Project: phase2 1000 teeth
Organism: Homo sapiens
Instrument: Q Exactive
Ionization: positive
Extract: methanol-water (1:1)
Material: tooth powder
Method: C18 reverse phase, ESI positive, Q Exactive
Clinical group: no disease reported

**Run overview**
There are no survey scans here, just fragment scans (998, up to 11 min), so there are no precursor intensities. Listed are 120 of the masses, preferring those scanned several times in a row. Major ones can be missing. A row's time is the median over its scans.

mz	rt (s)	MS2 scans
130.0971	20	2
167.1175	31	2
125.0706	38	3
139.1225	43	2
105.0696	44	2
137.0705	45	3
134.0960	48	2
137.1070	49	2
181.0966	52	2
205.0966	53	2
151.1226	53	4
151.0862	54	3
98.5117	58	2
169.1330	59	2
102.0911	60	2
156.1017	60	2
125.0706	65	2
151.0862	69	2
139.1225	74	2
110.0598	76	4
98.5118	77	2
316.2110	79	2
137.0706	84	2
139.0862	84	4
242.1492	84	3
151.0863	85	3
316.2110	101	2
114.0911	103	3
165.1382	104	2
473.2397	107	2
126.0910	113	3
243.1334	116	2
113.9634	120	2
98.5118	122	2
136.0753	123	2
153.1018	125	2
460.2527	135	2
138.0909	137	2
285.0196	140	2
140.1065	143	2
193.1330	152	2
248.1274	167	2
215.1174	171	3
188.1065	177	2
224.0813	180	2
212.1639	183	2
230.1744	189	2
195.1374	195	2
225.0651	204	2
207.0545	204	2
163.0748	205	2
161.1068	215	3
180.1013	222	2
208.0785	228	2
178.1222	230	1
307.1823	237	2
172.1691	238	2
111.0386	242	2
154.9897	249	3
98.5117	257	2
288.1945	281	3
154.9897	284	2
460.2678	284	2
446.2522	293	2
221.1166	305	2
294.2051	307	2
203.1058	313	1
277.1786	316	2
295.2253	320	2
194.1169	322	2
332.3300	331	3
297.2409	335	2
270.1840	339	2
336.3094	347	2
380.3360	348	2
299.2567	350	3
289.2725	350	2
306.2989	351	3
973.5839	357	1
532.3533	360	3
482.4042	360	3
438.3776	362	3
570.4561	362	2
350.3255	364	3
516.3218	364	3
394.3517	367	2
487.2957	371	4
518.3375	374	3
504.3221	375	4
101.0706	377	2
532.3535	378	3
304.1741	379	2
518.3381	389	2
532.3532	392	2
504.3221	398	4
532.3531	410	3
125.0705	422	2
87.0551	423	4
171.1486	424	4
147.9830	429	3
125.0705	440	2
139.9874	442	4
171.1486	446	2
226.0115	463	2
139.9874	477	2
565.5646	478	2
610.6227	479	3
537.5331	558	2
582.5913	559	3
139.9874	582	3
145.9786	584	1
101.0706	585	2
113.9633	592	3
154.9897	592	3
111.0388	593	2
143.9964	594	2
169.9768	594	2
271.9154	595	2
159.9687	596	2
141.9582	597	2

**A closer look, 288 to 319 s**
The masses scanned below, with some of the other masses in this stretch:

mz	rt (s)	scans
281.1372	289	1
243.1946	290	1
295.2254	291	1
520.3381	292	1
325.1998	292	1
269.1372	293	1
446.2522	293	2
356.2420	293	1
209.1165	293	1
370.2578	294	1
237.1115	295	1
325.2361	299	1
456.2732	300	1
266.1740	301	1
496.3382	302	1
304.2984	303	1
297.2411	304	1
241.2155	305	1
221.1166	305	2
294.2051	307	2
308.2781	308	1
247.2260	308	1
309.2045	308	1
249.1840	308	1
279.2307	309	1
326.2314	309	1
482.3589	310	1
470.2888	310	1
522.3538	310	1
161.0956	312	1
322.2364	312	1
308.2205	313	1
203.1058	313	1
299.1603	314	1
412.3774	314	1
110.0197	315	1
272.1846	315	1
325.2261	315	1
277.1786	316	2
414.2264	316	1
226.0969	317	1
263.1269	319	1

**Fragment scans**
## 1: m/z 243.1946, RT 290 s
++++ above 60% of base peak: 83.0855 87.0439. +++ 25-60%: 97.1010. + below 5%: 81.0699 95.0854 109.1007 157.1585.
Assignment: Composition C14H27O3+; not identified further. Confidence 1.00.
Assigned peaks:
  m/z 97.1010 C7H13+
  m/z 87.0439 C4H7O2+
  m/z 83.0855 C6H11+

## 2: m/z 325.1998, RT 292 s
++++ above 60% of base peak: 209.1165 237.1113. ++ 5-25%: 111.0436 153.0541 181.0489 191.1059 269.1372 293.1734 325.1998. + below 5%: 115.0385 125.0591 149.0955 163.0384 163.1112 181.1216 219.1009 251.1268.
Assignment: C18H29O5+; most likely C18H28O5 as [M+H]+. No structure assigned. Confidence 0.84.
Assigned peaks:
  m/z 325.1998 C18H29O5+ precursor
  m/z 293.1734 C17H25O4+ (loss of CH4O)
  m/z 269.1372 C14H21O5+ (loss of C4H8)
  m/z 237.1113 C13H17O4+ (loss of C5H12O)
  m/z 209.1165 C12H17O3+
  m/z 191.1059 C12H15O2+
  m/z 181.0489 C9H9O4+
  m/z 153.0541 C8H9O3+
  m/z 111.0436 C6H7O2+

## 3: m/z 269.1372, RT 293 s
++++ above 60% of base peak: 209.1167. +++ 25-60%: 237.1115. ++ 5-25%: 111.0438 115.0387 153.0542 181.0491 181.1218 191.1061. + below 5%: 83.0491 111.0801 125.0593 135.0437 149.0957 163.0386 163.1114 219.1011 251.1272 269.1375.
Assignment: Composition C14H21O5+; not identified further. Confidence 1.00.
Assigned peaks:
  m/z 269.1375 C14H21O5+ precursor
  m/z 237.1115 C13H17O4+ (loss of CH4O)
  m/z 209.1167 C12H17O3+ (loss of C2H4O2)
  m/z 191.1061 C12H15O2+ (loss of C2H6O3)
  m/z 181.1218 C11H17O2+ (loss of C3H4O3)
  m/z 181.0491 C9H9O4+ (loss of C5H12O)
  m/z 153.0542 C8H9O3+
  m/z 115.0387 C5H7O3+
  m/z 111.0438 C6H7O2+

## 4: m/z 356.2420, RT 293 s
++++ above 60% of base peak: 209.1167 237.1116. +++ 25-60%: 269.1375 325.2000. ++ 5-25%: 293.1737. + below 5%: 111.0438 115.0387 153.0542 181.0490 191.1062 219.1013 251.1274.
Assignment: C19H34NO5+; most likely C19H30O5 as [M+NH4]+. No structure assigned. This scan alone may not settle the call. Confidence 0.71.
Assigned peaks:
  m/z 325.2000 C18H29O5+ (loss of CH5N)
  m/z 293.1737 C17H25O4+
  m/z 269.1375 C14H21O5+ (loss of C5H13N)
  m/z 209.1167 C12H17O3+

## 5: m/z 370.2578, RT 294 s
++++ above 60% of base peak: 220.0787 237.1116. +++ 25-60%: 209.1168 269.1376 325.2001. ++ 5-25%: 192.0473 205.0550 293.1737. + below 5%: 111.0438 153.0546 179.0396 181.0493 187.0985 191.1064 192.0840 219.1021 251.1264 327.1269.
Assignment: Composition C20H36NO5+; not identified further. This scan alone may not settle the call.

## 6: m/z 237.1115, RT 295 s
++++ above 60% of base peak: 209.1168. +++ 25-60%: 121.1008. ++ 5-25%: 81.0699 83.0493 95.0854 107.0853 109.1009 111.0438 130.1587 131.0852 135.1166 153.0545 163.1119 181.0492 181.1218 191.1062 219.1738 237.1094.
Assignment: Composition C13H17O4+; not identified further. Confidence 0.99.
Assigned peaks:
  m/z 237.1094 C13H17O4+ precursor
  m/z 209.1168 C12H17O3+ (loss of CO)
  m/z 191.1062 C12H15O2+ (loss of CH2O2)
  m/z 181.1218 C11H17O2+ (loss of C2O2)
  m/z 181.0492 C9H9O4+ (loss of C4H8)
  m/z 163.1119 C11H15O+ (loss of C2H2O3)
  m/z 153.0545 C8H9O3+ (loss of C5H8O)
  m/z 135.1166 C10H15+
  m/z 131.0852 C10H11+
  m/z 121.1008 C9H13+
  m/z 111.0438 C6H7O2+
  m/z 109.1009 C8H13+
  m/z 107.0853 C8H11+
  m/z 95.0854 C7H11+
  m/z 83.0493 C5H7O+
  m/z 81.0699 C6H9+

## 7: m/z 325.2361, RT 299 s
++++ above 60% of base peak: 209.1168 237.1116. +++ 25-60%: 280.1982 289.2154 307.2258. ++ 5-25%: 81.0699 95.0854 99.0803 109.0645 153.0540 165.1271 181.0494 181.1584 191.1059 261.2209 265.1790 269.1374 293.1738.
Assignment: C19H33O4+; most likely C19H32O4 as [M+H]+. No structure assigned. Confidence 0.79.
Assigned peaks:
  m/z 307.2258 C19H31O3+ (loss of H2O)
  m/z 289.2154 C19H29O2+ (loss of 2 H2O)
  m/z 265.1790 C16H25O3+ (loss of C3H8O)
  m/z 261.2209 C18H29O+ (loss of CH2O2 + H2O)
  m/z 209.1168 C12H17O3+
  m/z 181.1584 C12H21O+
  m/z 165.1271 C11H17O+
  m/z 153.0540 C8H9O3+
  m/z 109.0645 C7H9O+
  m/z 99.0803 C6H11O+
  m/z 95.0854 C7H11+
  m/z 81.0699 C6H9+

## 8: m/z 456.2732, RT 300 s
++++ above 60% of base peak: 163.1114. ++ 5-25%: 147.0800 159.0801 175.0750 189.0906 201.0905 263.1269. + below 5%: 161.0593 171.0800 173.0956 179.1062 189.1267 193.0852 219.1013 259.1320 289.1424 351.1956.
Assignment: Composition C27H38NO5+; not identified further. Confidence 0.99.
Assigned peaks:
  m/z 289.1424 C17H21O4+
  m/z 263.1269 C15H19O4+
  m/z 201.0905 C13H13O2+
  m/z 189.0906 C12H13O2+
  m/z 175.0750 C11H11O2+
  m/z 163.1114 C11H15O+
  m/z 159.0801 C11H11O+
  m/z 147.0800 C10H11O+

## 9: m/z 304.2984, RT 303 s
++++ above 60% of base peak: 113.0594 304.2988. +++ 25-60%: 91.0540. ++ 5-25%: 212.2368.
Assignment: Composition C21H38N+; not identified further. Confidence 0.92.
Assigned peaks:
  m/z 304.2988 C21H38N+ precursor
  m/z 212.2368 C14H30N+ (loss of C7H8)
  m/z 91.0540 C7H7+

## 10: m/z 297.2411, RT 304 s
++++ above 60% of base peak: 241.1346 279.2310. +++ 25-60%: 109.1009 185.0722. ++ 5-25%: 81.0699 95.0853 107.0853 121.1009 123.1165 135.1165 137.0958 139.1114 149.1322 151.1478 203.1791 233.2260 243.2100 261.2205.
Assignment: C18H33O3+; most likely C18H32O3 as [M+H]+. No structure assigned. Confidence 0.76.
Assigned peaks:
  m/z 279.2310 C18H31O2+ (loss of H2O)
  m/z 261.2205 C18H29O+ (loss of 2 H2O)
  m/z 243.2100 C18H27+ (loss of 3 H2O)
  m/z 233.2260 C17H29+ (loss of CH2O2 + H2O)
  m/z 203.1791 C15H23+
  m/z 151.1478 C11H19+
  m/z 149.1322 C11H17+
  m/z 139.1114 C9H15O+
  m/z 137.0958 C9H13O+
  m/z 135.1165 C10H15+
  m/z 123.1165 C9H15+
  m/z 121.1009 C9H13+
  m/z 109.1009 C8H13+
  m/z 107.0853 C8H11+
  m/z 95.0853 C7H11+
  m/z 81.0699 C6H9+

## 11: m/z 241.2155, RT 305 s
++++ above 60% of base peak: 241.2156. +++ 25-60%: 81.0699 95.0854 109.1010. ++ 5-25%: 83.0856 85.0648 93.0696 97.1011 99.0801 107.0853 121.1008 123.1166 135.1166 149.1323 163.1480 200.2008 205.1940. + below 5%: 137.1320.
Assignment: Composition C15H29O2+; not identified further. Confidence 1.00.
Assigned peaks:
  m/z 241.2156 C15H29O2+ precursor
  m/z 205.1940 C15H25+ (loss of 2 H2O)
  m/z 163.1480 C12H19+
  m/z 137.1320 C10H17+
  m/z 123.1166 C9H15+
  m/z 121.1008 C9H13+
  m/z 109.1010 C8H13+
  m/z 107.0853 C8H11+
  m/z 99.0801 C6H11O+
  m/z 97.1011 C7H13+
  m/z 95.0854 C7H11+
  m/z 93.0696 C7H9+
  m/z 85.0648 C5H9O+
  m/z 83.0856 C6H11+
  m/z 81.0699 C6H9+

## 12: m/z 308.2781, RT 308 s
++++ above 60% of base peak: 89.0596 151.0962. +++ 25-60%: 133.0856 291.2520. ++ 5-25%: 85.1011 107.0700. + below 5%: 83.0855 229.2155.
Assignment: Tentatively 2-[2-(2-decoxyethoxy)ethoxy]ethanol, CCCCCCCCCCOCCOCCOCCO or a related isomer (C16H34O4, [M+NH4]+). Confidence 0.56. Likely class: Organooxygen compounds.
Assigned peaks:
  m/z 291.2520 C16H35O4+ (loss of NH3)
  m/z 151.0962 C6H15O4+
  m/z 107.0700 C4H11O3+
  m/z 85.1011 C6H13+

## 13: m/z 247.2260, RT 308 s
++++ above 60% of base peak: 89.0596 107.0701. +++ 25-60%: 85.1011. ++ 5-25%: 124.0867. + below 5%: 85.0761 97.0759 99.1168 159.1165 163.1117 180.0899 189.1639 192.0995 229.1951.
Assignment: Tentatively 2-(2-decoxyethoxy)ethanol, CCCCCCCCCCOCCOCCO or a related isomer (C14H30O3, [M+H]+). Confidence 0.61.
Assigned peaks:
  m/z 107.0701 C4H11O3+
  m/z 85.1011 C6H13+

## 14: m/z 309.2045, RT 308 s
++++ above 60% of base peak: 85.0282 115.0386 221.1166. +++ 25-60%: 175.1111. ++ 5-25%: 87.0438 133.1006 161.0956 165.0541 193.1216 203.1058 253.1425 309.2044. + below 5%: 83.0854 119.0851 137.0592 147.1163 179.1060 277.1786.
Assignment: Composition C18H29O4+; not identified further. Confidence 0.97.
Assigned peaks:
  m/z 309.2044 C18H29O4+ precursor
  m/z 277.1786 C17H25O3+ (loss of CH4O)
  m/z 253.1425 C14H21O4+ (loss of C4H8)
  m/z 221.1166 C13H17O3+ (loss of C5H12O)
  m/z 193.1216 C12H17O2+
  m/z 179.1060 C11H15O2+
  m/z 175.1111 C12H15O+
  m/z 165.0541 C9H9O3+
  m/z 161.0956 C11H13O+
  m/z 133.1006 C10H13+
  m/z 115.0386 C5H7O3+
  m/z 87.0438 C4H7O2+
  m/z 85.0282 C4H5O2+

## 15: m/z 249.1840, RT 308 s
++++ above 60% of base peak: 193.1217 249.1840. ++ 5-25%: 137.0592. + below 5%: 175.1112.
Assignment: Likely 3',5'-Bis(tert-butyl)-4'-hydroxyacetophenone, CC(=O)c1cc(C(C)(C)C)c(O)c(C(C)(C)C)c1 (C16H24O2, [M+H]+). Confidence 0.86.
Possible structures for C16H24O2 [M+H]+ (probability):
  86% 3',5'-Bis(tert-butyl)-4'-hydroxyacetophenone, CC(=O)c1cc(C(C)(C)C)c(O)c(C(C)(C)C)c1
  4% 1-(3,5-dibutyl-4-hydroxyphenyl)ethanone, CCCCc1cc(C(C)=O)cc(CCCC)c1O
  10% not listed
Assigned peaks:
  m/z 249.1840 C16H25O2+ precursor
  m/z 193.1217 C12H17O2+ (piece *c1cc(C(C)=O)cc(C(C)(C)C)c1O)
  m/z 137.0592 C8H9O2+

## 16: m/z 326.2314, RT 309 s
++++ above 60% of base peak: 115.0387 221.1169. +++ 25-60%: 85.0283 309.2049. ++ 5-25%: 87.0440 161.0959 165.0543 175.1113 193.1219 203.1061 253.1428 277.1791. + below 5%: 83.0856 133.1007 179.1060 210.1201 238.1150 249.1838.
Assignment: Tentative composition C18H32NO4+. Confidence 0.82.
Assigned peaks:
  m/z 309.2049 C18H29O4+ (loss of NH3)
  m/z 277.1791 C17H25O3+
  m/z 253.1428 C14H21O4+ (loss of C4H11N)
  m/z 193.1219 C12H17O2+
  m/z 175.1113 C12H15O+
  m/z 165.0543 C9H9O3+
  m/z 161.0959 C11H13O+
  m/z 115.0387 C5H7O3+
  m/z 87.0440 C4H7O2+
  m/z 85.0283 C4H5O2+

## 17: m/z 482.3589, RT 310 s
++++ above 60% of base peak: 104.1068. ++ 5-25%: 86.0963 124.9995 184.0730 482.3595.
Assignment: Likely the lipid LPC O-16:0 (C24H52NO6P, [M+H]+). Confidence 0.84.
Assigned peaks:
  m/z 482.3595 C24H53NO6P+ precursor
  m/z 184.0730 C5H15NO4P+
  m/z 124.9995 C2H6O4P+
  m/z 104.1068 C5H14NO+
  m/z 86.0963 C5H12N+

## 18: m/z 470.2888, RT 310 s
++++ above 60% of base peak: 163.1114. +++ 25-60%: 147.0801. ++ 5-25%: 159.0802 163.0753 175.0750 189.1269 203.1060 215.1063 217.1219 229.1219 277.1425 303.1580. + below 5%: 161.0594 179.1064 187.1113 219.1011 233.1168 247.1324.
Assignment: C28H40NO5+; most likely C28H36O5 as [M+NH4]+. No structure assigned. Confidence 0.85.
Assigned peaks:
  m/z 303.1580 C18H23O4+
  m/z 277.1425 C16H21O4+
  m/z 247.1324 C15H19O3+
  m/z 229.1219 C15H17O2+
  m/z 217.1219 C14H17O2+
  m/z 215.1063 C14H15O2+
  m/z 203.1060 C13H15O2+
  m/z 189.1269 C13H17O+
  m/z 179.1064 C11H15O2+
  m/z 175.0750 C11H11O2+
  m/z 163.1114 C11H15O+
  m/z 163.0753 C10H11O2+
  m/z 159.0802 C11H11O+
  m/z 147.0801 C10H11O+

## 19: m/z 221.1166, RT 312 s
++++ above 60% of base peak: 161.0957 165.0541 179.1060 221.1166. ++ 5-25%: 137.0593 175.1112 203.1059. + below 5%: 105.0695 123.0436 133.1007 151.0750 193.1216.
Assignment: Composition C13H17O3+; not identified further. Confidence 1.00.
Assigned peaks:
  m/z 221.1166 C13H17O3+ precursor
  m/z 203.1059 C13H15O2+ (loss of H2O)
  m/z 193.1216 C12H17O2+ (loss of CO)
  m/z 179.1060 C11H15O2+ (loss of C2H2O)
  m/z 175.1112 C12H15O+ (loss of CH2O2)
  m/z 165.0541 C9H9O3+ (loss of C4H8)
  m/z 161.0957 C11H13O+ (loss of C2H4O2)
  m/z 137.0593 C8H9O2+ (loss of C5H8O)

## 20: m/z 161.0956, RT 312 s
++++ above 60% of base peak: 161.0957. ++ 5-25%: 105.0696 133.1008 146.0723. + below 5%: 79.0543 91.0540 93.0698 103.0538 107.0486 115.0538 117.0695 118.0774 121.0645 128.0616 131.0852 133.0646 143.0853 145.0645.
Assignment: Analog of 4-Phenyl-3-buten-2-one (CC(=O)C=Cc1ccccc1); mass difference +14.0157, +CH2. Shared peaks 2, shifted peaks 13. That gives C11H12O ([M+H]+). Most simply one more CH2 (methylated form or homolog), position undetermined. The formula is firmer than the structure.
Assigned peaks:
  m/z 161.0957 C11H13O+ precursor
  m/z 146.0723 C10H10O+•
  m/z 145.0645 C10H9O+ (loss of CH4)
  m/z 143.0853 C11H11+ (loss of H2O)
  m/z 133.1008 C10H13+ (loss of CO)
  m/z 131.0852 C10H11+ (loss of CH2O)
  m/z 121.0645 C8H9O+ (loss of C3H4)
  m/z 117.0695 C9H9+ (loss of C2H4O)
  m/z 115.0538 C9H7+ (loss of C2H6O)
  m/z 107.0486 C7H7O+ (loss of C4H6)
  m/z 105.0696 C8H9+ (loss of C3H4O)
  m/z 103.0538 C8H7+ (loss of C3H6O)
  m/z 93.0698 C7H9+ (loss of C4H4O)
  m/z 91.0540 C7H7+ (loss of C4H6O)
  m/z 79.0543 C6H7+ (loss of C5H6O)

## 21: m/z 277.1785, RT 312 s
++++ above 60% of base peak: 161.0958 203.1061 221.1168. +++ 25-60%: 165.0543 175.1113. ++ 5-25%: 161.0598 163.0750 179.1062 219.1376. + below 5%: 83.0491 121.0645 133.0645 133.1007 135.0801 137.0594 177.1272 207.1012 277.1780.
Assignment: Composition C17H25O3+; not identified further. Confidence 1.00.
Assigned peaks:
  m/z 277.1780 C17H25O3+ precursor
  m/z 221.1168 C13H17O3+ (loss of C4H8)
  m/z 219.1376 C14H19O2+ (loss of C3H6O)
  m/z 203.1061 C13H15O2+ (loss of C4H10O)
  m/z 179.1062 C11H15O2+ (loss of C6H10O)
  m/z 175.1113 C12H15O+
  m/z 165.0543 C9H9O3+
  m/z 163.0750 C10H11O2+
  m/z 161.0958 C11H13O+
  m/z 161.0598 C10H9O2+
  m/z 137.0594 C8H9O2+

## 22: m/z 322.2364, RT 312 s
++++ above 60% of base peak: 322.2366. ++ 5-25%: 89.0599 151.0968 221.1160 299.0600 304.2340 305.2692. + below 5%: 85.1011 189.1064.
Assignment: Reads as siloxane background ion. Confidence 0.95.

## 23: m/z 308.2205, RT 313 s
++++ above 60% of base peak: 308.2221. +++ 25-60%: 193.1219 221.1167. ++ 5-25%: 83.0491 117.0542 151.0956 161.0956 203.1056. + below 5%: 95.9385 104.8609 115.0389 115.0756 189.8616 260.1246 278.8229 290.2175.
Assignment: Composition C18H30NO3+; not identified further. This scan alone may not settle the call. Confidence 0.97.
Assigned peaks:
  m/z 308.2221 C18H30NO3+ precursor
  m/z 221.1167 C13H17O3+ (loss of C5H13N)
  m/z 193.1219 C12H17O2+
  m/z 161.0956 C11H13O+
  m/z 117.0542 C5H9O3+
  m/z 115.0756 C6H11O2+
  m/z 115.0389 C5H7O3+
  m/z 83.0491 C5H7O+

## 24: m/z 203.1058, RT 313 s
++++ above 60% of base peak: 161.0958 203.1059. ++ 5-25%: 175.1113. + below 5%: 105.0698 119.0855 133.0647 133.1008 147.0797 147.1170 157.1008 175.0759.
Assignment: Composition C13H15O2+; not identified further. Confidence 1.00.
Assigned peaks:
  m/z 203.1059 C13H15O2+ precursor
  m/z 175.1113 C12H15O+ (loss of CO)
  m/z 161.0958 C11H13O+ (loss of C2H2O)
  m/z 147.1170 C11H15+ (loss of C2O2)
  m/z 105.0698 C8H9+ (loss of C5H6O2)

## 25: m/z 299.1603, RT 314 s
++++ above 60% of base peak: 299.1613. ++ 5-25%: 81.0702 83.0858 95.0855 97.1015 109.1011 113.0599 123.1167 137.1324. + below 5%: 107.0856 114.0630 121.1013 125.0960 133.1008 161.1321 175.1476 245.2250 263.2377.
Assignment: Tentative composition C17H24NaO3+. This ion alone may not settle the call. Confidence 0.89.
Assigned peaks:
  m/z 299.1613 C17H24NaO3+ precursor
  m/z 175.1476 C13H19+
  m/z 161.1321 C12H17+
  m/z 137.1324 C10H17+
  m/z 133.1008 C10H13+
  m/z 125.0960 C8H13O+
  m/z 123.1167 C9H15+
  m/z 121.1013 C9H13+
  m/z 113.0599 C6H9O2+
  m/z 109.1011 C8H13+
  m/z 107.0856 C8H11+
  m/z 97.1015 C7H13+
  m/z 95.0855 C7H11+
  m/z 83.0858 C6H11+
  m/z 81.0702 C6H9+

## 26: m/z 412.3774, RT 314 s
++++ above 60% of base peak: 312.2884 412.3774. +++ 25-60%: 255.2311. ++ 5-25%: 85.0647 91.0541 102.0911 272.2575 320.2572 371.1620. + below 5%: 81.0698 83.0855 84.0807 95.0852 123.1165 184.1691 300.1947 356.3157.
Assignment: C25H50NO3+; most likely C25H49NO3 as [M+H]+. No structure assigned. Confidence 0.89. Likely class: Fatty Acyls.
Possible structures for C25H49NO3 [M+H]+ (probability):
  18% CCCCCCCCCCCCCC(=O)OCCN1C(C)(C)CC(O)CC1(C)C (in silico)
  82% not listed
Assigned peaks:
  m/z 412.3774 C25H50NO3+ precursor
  m/z 312.2884 C19H38NO2+
  m/z 272.2575 C16H34NO2+
  m/z 255.2311 C16H31O2+
  m/z 123.1165 C9H15+
  m/z 102.0911 C5H12NO+
  m/z 91.0541 C7H7+
  m/z 85.0647 C5H9O+

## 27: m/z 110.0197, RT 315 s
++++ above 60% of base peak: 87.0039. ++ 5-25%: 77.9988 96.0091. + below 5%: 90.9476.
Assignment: Reads as inorganic or metal-containing ion. This scan alone may not settle the call. Confidence 0.90.

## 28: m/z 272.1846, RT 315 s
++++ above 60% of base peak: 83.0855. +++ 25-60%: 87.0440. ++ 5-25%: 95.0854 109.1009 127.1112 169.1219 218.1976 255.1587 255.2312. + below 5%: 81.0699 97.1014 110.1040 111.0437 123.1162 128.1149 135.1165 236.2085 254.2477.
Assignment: C14H26NO4+; most likely C14H22O4 as [M+NH4]+. No structure assigned. Confidence 0.86.
Possible structures for C14H22O4 [M+NH4]+ (probability):
  25% 6-(2-methylprop-2-enoyloxy)hexyl 2-methylprop-2-enoate, C=C(C)C(=O)OCCCCCCOC(=O)C(=C)C
  4% 6-but-2-enoyloxyhexyl but-2-enoate, CC=CC(=O)OCCCCCCOC(=O)C=CC
  71% not listed
Assigned peaks:
  m/z 255.1587 C14H23O4+ (loss of NH3)
  m/z 169.1219 C10H17O2+
  m/z 127.1112 C8H15O+
  m/z 123.1162 C9H15+
  m/z 109.1009 C8H13+
  m/z 95.0854 C7H11+
  m/z 87.0440 C4H7O2+
  m/z 83.0855 C6H11+
  m/z 81.0699 C6H9+

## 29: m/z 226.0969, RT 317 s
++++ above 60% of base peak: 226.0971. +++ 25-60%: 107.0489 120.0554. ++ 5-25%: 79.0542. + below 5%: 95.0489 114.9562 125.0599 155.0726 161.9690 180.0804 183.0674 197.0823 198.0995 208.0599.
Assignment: [M+H]+, C13H11N3O, c1(O)ccc(C)cc1-n1nc2ccccc2n1, Drometrizole [level 2].
Assigned peaks:
  m/z 226.0971 C13H12N3O+ precursor
  m/z 183.0674 C12H9NO+•
  m/z 120.0554 C6H6N3+ (piece *n1nc2ccccc2n1)
  m/z 107.0489 C7H7O+ (piece *c1cc(C)ccc1O)
  m/z 79.0542 C6H7+

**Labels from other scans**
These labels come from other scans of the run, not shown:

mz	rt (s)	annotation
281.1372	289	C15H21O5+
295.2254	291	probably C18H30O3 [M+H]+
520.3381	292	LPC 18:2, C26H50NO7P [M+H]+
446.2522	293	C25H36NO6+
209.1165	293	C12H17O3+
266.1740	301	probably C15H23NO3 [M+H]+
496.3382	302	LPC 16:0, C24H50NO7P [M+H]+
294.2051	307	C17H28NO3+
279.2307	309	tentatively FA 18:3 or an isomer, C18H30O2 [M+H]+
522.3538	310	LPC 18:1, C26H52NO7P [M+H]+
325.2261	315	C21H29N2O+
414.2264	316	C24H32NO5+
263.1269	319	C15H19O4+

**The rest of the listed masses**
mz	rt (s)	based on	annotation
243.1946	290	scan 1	C14H27O3+
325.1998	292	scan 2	probably C18H28O5 [M+H]+
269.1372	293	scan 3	C14H21O5+
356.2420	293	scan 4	probably C19H30O5 [M+NH4]+
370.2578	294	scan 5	probably C20H36NO5+
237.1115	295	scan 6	C13H17O4+
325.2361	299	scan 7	probably C19H32O4 [M+H]+
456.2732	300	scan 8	C27H38NO5+
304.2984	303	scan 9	C21H38N+
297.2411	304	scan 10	probably C18H32O3 [M+H]+
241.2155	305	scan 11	C15H29O2+
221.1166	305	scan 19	C13H17O3+
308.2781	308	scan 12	tentatively 2-[2-(2-decoxyethoxy)ethoxy]ethanol or an isomer, C16H34O4 [M+NH4]+, usually a lab contaminant
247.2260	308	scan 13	tentatively 2-(2-decoxyethoxy)ethanol or an isomer, C14H30O3 [M+H]+, usually a lab contaminant
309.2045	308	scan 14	C18H29O4+
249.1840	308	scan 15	likely 3',5'-Bis(tert-butyl)-4'-hydroxyacetophenone, C16H24O2 [M+H]+, usually a lab contaminant
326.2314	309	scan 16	tentatively C18H32NO4+
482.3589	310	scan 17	likely LPC O-16:0, C24H52NO6P [M+H]+
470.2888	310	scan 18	probably C28H36O5 [M+NH4]+
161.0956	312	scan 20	probably C11H12O [M+H]+
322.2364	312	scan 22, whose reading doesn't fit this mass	unknown
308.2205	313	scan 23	probably C18H30NO3+
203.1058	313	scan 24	C13H15O2+
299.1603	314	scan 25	tentatively C17H24NaO3+
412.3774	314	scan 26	probably C25H49NO3 [M+H]+
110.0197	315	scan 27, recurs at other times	probably an inorganic or metal-containing ion (perhaps background, or a peak's tail)
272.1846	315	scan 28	probably C14H22O4 [M+NH4]+
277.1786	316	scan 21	C17H25O3+
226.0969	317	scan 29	putatively Drometrizole, C13H11N3O [M+H]+, usually a lab contaminant